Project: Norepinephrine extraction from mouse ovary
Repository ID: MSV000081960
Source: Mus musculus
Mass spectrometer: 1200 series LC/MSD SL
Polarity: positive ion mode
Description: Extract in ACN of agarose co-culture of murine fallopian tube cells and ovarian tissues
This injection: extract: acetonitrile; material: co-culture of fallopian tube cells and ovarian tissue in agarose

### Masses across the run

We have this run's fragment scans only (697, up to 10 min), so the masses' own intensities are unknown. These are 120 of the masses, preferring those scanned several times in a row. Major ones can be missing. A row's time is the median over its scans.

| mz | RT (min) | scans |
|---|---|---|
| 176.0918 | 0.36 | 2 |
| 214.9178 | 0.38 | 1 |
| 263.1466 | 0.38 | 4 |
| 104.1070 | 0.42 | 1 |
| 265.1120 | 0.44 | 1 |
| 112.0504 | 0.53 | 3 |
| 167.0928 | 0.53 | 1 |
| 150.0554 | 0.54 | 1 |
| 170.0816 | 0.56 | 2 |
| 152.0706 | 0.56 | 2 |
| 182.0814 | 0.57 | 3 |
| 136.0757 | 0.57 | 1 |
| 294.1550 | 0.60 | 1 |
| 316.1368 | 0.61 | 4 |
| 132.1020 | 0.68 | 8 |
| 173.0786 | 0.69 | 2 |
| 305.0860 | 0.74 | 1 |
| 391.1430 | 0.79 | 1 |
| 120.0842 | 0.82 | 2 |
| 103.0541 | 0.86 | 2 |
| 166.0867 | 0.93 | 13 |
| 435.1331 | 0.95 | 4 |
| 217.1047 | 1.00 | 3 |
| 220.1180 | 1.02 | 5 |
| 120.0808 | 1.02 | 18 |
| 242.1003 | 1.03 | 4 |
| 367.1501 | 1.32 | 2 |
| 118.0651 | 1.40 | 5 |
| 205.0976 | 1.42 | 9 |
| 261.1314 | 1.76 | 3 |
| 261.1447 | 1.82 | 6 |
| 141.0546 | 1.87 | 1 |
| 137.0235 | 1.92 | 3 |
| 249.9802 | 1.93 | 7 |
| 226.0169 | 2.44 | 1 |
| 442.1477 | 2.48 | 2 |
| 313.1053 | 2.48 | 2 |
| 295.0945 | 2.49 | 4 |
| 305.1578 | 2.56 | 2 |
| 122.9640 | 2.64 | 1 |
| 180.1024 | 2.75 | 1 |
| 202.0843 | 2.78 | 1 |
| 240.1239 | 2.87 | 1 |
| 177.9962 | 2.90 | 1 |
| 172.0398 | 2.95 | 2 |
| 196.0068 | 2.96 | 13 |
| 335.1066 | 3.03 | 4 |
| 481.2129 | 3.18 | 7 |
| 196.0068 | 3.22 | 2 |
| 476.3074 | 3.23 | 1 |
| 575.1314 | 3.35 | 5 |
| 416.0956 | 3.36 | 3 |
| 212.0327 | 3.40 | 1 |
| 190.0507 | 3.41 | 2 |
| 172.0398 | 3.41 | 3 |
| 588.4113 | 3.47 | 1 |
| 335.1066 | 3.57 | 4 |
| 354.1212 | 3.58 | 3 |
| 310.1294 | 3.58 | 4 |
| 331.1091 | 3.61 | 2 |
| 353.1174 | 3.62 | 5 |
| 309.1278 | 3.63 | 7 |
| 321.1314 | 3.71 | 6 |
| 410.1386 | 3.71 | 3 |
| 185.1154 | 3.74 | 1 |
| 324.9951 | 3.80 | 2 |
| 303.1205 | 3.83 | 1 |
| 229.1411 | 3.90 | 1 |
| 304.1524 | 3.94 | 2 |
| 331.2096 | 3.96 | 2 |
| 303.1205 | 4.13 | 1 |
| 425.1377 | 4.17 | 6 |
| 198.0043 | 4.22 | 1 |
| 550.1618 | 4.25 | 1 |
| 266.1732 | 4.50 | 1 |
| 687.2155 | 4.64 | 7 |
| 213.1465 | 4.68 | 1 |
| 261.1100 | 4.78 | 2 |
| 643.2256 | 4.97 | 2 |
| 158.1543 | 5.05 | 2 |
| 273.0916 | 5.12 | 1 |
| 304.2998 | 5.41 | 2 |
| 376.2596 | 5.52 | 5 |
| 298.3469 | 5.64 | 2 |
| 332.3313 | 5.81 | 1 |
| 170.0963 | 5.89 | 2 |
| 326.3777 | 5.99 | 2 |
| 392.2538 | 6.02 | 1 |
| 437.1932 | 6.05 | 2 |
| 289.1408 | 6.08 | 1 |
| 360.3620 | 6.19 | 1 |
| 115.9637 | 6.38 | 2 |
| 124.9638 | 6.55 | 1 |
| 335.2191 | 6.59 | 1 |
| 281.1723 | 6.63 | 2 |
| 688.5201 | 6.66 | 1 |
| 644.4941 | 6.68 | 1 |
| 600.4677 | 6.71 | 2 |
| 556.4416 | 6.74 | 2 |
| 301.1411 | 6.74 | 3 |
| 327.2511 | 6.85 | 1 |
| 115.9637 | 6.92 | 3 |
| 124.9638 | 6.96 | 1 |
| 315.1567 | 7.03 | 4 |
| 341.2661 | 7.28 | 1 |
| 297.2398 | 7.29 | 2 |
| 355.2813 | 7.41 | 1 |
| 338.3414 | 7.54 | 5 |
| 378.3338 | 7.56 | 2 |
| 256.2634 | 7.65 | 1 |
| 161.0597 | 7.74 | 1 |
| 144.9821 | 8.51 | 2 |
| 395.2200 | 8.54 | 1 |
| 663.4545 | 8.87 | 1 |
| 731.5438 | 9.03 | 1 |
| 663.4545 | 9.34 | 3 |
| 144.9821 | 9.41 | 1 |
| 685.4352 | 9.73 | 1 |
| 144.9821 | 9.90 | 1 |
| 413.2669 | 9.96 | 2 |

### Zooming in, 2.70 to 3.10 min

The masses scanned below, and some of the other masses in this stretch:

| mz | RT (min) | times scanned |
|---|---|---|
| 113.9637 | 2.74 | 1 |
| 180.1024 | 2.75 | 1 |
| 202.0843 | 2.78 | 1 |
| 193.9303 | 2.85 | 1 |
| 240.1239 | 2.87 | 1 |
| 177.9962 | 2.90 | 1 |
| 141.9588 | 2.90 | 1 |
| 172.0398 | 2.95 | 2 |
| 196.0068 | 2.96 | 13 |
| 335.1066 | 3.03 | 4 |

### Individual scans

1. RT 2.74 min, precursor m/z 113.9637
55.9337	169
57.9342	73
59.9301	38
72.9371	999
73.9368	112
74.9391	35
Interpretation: Likely inorganic or metal-containing ion. Confidence 0.80.

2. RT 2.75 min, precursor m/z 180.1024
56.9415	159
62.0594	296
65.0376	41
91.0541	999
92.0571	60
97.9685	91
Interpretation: C10H14NO2+; most likely C10H13NO2 as [M+H]+. No structure assigned. Confidence 0.99.
Candidates for C10H13NO2 [M+H]+, with the chance of each: N-(2-hydroxyethyl)-2-phenylacetamide, O=C(Cc1ccccc1)NCCO (7%) | phenprobamate, NC(=O)OCCCc1ccccc1 (5%) | other (88%)
Assigned peaks: 62.0594: C2H8NO+ | 65.0376: C5H5+ | 91.0541: C7H7+

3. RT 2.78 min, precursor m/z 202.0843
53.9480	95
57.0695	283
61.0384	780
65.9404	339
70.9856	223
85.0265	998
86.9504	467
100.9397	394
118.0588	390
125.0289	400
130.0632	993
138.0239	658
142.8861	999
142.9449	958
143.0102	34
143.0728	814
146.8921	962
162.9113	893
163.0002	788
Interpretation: Elutes with scan 2, and the two masses fit one molecule, C10H13NO2, as [M+H]+ there and [M+Na]+ here. That would make the ion C10H13NNaO2+.

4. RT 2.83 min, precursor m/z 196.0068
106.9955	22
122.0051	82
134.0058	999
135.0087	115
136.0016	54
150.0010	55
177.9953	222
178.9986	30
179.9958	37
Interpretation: C8H6NO3S+; most likely C8H5NO3S as [M+H]+. No structure assigned. Confidence 0.98.
Candidates for C8H5NO3S [M+H]+, with the chance of each: 7-oxo-4H-thieno[3,2-b]pyridine-6-carboxylic acid, O=C(O)c1c[nH]c2ccsc2c1=O (9%) | 4-oxo-7H-thieno[2,3-b]pyridine-5-carboxylic acid, O=C(O)c1c[nH]c2sccc2c1=O (3%) | other (88%)
Assigned peaks: 122.0051: C6H4NS+ | 134.0058: C7H4NS+ | 150.0010: C7H4NOS+

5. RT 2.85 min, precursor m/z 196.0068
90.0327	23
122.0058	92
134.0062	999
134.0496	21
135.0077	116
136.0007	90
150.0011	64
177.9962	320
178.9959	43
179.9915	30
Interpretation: C8H6NO3S+; most likely C8H5NO3S as [M+H]+. No structure assigned. Confidence 0.98.
Candidates for C8H5NO3S [M+H]+, with the chance of each: 7-oxo-4H-thieno[3,2-b]pyridine-6-carboxylic acid, O=C(O)c1c[nH]c2ccsc2c1=O (9%) | 4-oxo-7H-thieno[2,3-b]pyridine-5-carboxylic acid, O=C(O)c1c[nH]c2sccc2c1=O (3%) | other (88%)
Assigned peaks: 122.0058: C6H4NS+ | 134.0062: C7H4NS+ | 150.0011: C7H4NOS+

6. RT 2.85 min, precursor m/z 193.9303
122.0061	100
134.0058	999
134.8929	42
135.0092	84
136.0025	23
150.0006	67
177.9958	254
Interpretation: Likely inorganic or metal-containing ion. This scan alone may not settle the call. Confidence 0.78.

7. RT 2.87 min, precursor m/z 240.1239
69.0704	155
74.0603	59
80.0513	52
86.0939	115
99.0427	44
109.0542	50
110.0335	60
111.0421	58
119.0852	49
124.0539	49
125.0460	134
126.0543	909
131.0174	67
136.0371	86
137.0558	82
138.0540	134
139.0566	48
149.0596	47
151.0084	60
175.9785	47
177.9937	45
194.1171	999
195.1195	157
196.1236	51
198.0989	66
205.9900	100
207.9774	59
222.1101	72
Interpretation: C12H18NO4+; most likely C12H17NO4 as [M+H]+. No structure assigned. Confidence 0.89. Likely class: Carboxylic acids and derivatives.
Assigned peaks: 69.0704: C5H9+ | 74.0603: C3H8NO+ | 119.0852: C9H11+ | 125.0460: C6H7NO2+• | 126.0543: C6H8NO2+ | 138.0540: C7H8NO2+ | 149.0596: C9H9O2+ | 194.1171: C11H16NO2+

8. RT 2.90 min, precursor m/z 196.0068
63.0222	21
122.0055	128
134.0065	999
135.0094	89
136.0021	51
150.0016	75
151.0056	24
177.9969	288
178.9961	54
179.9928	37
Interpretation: C8H6NO3S+; most likely C8H5NO3S as [M+H]+. No structure assigned. Confidence 0.98.
Candidates for C8H5NO3S [M+H]+, with the chance of each: 7-oxo-4H-thieno[3,2-b]pyridine-6-carboxylic acid, O=C(O)c1c[nH]c2ccsc2c1=O (9%) | 4-oxo-7H-thieno[2,3-b]pyridine-5-carboxylic acid, O=C(O)c1c[nH]c2sccc2c1=O (3%) | other (88%)
Assigned peaks: 122.0055: C6H4NS+ | 134.0065: C7H4NS+ | 150.0016: C7H4NOS+

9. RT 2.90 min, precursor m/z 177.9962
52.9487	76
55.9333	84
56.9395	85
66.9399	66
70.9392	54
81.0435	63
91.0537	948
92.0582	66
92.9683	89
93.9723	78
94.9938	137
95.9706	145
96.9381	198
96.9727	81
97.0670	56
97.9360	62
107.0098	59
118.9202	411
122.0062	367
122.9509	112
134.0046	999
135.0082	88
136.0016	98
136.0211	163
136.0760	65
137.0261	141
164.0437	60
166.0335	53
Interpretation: Tentative composition C8H4NO2S+. Much of the strong signal is not assigned to this ion.

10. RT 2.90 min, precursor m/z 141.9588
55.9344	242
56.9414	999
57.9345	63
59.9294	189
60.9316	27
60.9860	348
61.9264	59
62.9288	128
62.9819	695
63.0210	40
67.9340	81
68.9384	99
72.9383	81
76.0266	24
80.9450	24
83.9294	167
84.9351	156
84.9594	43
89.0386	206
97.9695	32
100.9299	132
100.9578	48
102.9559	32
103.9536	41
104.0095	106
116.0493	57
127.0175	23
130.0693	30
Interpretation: Likely inorganic or metal-containing ion. Confidence 0.80.

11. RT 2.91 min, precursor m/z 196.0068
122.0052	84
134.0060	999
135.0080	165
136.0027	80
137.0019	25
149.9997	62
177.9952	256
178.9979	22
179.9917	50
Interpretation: C8H6NO3S+; most likely C8H5NO3S as [M+H]+. No structure assigned. Confidence 0.98.
Candidates for C8H5NO3S [M+H]+, with the chance of each: 7-oxo-4H-thieno[3,2-b]pyridine-6-carboxylic acid, O=C(O)c1c[nH]c2ccsc2c1=O (9%) | 4-oxo-7H-thieno[2,3-b]pyridine-5-carboxylic acid, O=C(O)c1c[nH]c2sccc2c1=O (3%) | other (88%)
Assigned peaks: 122.0052: C6H4NS+ | 134.0060: C7H4NS+ | 149.9997: C7H4NOS+

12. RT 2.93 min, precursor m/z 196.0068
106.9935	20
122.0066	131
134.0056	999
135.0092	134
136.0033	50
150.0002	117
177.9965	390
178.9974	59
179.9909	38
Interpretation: C8H6NO3S+; most likely C8H5NO3S as [M+H]+. No structure assigned. Confidence 0.98.
Candidates for C8H5NO3S [M+H]+, with the chance of each: 7-oxo-4H-thieno[3,2-b]pyridine-6-carboxylic acid, O=C(O)c1c[nH]c2ccsc2c1=O (9%) | 4-oxo-7H-thieno[2,3-b]pyridine-5-carboxylic acid, O=C(O)c1c[nH]c2sccc2c1=O (3%) | other (88%)
Assigned peaks: 122.0066: C6H4NS+ | 134.0056: C7H4NS+ | 150.0002: C7H4NOS+

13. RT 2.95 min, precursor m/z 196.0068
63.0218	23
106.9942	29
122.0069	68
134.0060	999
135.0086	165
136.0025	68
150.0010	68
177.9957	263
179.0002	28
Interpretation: C8H6NO3S+; most likely C8H5NO3S as [M+H]+. No structure assigned. Confidence 0.98.
Candidates for C8H5NO3S [M+H]+, with the chance of each: 7-oxo-4H-thieno[3,2-b]pyridine-6-carboxylic acid, O=C(O)c1c[nH]c2ccsc2c1=O (9%) | 4-oxo-7H-thieno[2,3-b]pyridine-5-carboxylic acid, O=C(O)c1c[nH]c2sccc2c1=O (3%) | other (88%)
Assigned peaks: 134.0060: C7H4NS+ | 150.0010: C7H4NOS+

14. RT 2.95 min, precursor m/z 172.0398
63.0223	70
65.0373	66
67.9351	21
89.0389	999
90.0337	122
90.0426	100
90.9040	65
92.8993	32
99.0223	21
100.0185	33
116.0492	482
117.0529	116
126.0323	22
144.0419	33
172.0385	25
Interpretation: The ion is C10H6NO2+. Confidence 0.95.
Assigned peaks: 63.0223: C5H3+ | 89.0389: C7H5+ | 90.0337: C6H4N+ | 116.0492: C8H6N+ | 172.0385: precursor

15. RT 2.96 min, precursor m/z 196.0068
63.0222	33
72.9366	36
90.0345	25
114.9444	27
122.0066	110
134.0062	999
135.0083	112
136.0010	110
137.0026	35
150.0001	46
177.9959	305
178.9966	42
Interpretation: C8H6NO3S+; most likely C8H5NO3S as [M+H]+. No structure assigned. Confidence 0.97.
Candidates for C8H5NO3S [M+H]+, with the chance of each: 7-oxo-4H-thieno[3,2-b]pyridine-6-carboxylic acid, O=C(O)c1c[nH]c2ccsc2c1=O (9%) | 4-oxo-7H-thieno[2,3-b]pyridine-5-carboxylic acid, O=C(O)c1c[nH]c2sccc2c1=O (3%) | other (88%)
Assigned peaks: 122.0066: C6H4NS+ | 134.0062: C7H4NS+ | 150.0001: C7H4NOS+

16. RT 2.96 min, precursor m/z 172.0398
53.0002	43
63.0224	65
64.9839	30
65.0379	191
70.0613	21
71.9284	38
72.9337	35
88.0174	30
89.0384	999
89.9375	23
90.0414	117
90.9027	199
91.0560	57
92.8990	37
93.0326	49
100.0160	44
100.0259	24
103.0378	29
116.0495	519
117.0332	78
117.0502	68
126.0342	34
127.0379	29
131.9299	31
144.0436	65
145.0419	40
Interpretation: The ion is C10H6NO2+. Confidence 0.95.
Assigned peaks: 63.0224: C5H3+ | 89.0384: C7H5+ | 116.0495: C8H6N+ | 117.0332: C8H5O+ | 144.0436: C9H6NO+

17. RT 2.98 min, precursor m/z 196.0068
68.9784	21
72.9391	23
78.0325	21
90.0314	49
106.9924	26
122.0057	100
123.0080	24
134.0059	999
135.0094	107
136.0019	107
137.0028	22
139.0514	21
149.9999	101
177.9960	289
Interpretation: C8H6NO3S+; most likely C8H5NO3S as [M+H]+. No structure assigned. Confidence 0.97.
Candidates for C8H5NO3S [M+H]+, with the chance of each: 7-oxo-4H-thieno[3,2-b]pyridine-6-carboxylic acid, O=C(O)c1c[nH]c2ccsc2c1=O (9%) | 4-oxo-7H-thieno[2,3-b]pyridine-5-carboxylic acid, O=C(O)c1c[nH]c2sccc2c1=O (3%) | other (88%)
Assigned peaks: 122.0057: C6H4NS+ | 134.0059: C7H4NS+ | 149.9999: C7H4NOS+

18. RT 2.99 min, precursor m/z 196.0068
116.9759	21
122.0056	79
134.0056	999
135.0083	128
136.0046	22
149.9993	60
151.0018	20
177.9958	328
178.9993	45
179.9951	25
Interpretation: C8H6NO3S+; most likely C8H5NO3S as [M+H]+. No structure assigned. Confidence 0.98.
Candidates for C8H5NO3S [M+H]+, with the chance of each: 7-oxo-4H-thieno[3,2-b]pyridine-6-carboxylic acid, O=C(O)c1c[nH]c2ccsc2c1=O (9%) | 4-oxo-7H-thieno[2,3-b]pyridine-5-carboxylic acid, O=C(O)c1c[nH]c2sccc2c1=O (3%) | other (88%)
Assigned peaks: 122.0056: C6H4NS+ | 134.0056: C7H4NS+

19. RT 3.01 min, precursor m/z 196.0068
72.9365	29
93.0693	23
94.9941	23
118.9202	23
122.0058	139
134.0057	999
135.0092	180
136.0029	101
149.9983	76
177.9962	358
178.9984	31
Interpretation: C8H6NO3S+; most likely C8H5NO3S as [M+H]+. No structure assigned. Confidence 0.98.
Candidates for C8H5NO3S [M+H]+, with the chance of each: 7-oxo-4H-thieno[3,2-b]pyridine-6-carboxylic acid, O=C(O)c1c[nH]c2ccsc2c1=O (9%) | 4-oxo-7H-thieno[2,3-b]pyridine-5-carboxylic acid, O=C(O)c1c[nH]c2sccc2c1=O (3%) | other (88%)
Assigned peaks: 122.0058: C6H4NS+ | 134.0057: C7H4NS+

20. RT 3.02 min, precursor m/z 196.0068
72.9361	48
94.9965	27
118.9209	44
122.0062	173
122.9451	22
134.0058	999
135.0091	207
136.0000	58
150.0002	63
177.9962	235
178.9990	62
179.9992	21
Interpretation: C8H6NO3S+; most likely C8H5NO3S as [M+H]+. No structure assigned. This scan alone may not settle the call. Confidence 0.90.
Assigned peaks: 122.0062: C6H4NS+ | 134.0058: C7H4NS+ | 150.0002: C7H4NOS+

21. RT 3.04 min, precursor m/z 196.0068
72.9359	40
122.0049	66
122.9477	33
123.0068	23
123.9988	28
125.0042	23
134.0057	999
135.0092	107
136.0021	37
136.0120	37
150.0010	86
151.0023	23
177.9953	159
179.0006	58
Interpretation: C8H6NO3S+; most likely C8H5NO3S as [M+H]+. No structure assigned. This scan alone may not settle the call. Confidence 0.89.
Assigned peaks: 122.0049: C6H4NS+ | 134.0057: C7H4NS+ | 150.0010: C7H4NOS+

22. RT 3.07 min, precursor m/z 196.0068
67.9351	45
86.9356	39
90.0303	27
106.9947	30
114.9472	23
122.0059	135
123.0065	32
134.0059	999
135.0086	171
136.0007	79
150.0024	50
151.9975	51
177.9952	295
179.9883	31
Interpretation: C8H6NO3S+; most likely C8H5NO3S as [M+H]+. No structure assigned. Confidence 0.96.
Candidates for C8H5NO3S [M+H]+, with the chance of each: 7-oxo-4H-thieno[3,2-b]pyridine-6-carboxylic acid, O=C(O)c1c[nH]c2ccsc2c1=O (9%) | 4-oxo-7H-thieno[2,3-b]pyridine-5-carboxylic acid, O=C(O)c1c[nH]c2sccc2c1=O (3%) | other (88%)
Assigned peaks: 122.0059: C6H4NS+ | 134.0059: C7H4NS+

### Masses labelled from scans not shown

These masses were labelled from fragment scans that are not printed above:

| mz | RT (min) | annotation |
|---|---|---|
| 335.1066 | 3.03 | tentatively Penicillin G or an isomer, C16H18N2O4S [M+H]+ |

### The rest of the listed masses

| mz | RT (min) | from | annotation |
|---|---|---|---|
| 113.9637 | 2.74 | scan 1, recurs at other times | probably an inorganic or metal-containing ion (perhaps background, or a peak's tail) |
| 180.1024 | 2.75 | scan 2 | probably C10H13NO2 [M+H]+ |
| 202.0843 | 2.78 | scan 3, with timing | probably [M+Na]+ of the molecule that gives 180.1024 (C10H13NO2) |
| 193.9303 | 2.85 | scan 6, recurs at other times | probably an inorganic or metal-containing ion (perhaps background, or a peak's tail) |
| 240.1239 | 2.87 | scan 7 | probably C12H17NO4 [M+H]+ |
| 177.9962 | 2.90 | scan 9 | tentatively C8H4NO2S+ (the spectrum may be mixed) |
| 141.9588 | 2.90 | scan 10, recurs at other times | probably an inorganic or metal-containing ion (perhaps background, or a peak's tail) |
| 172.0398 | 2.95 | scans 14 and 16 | C10H6NO2+ |
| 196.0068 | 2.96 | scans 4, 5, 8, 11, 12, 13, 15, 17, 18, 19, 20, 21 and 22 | probably C8H5NO3S [M+H]+ |

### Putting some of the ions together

- At 2.75 min, 2 masses probably come from one molecule, C10H13NO2: 180.1024 [M+H]+ and 202.0843 [M+Na]+.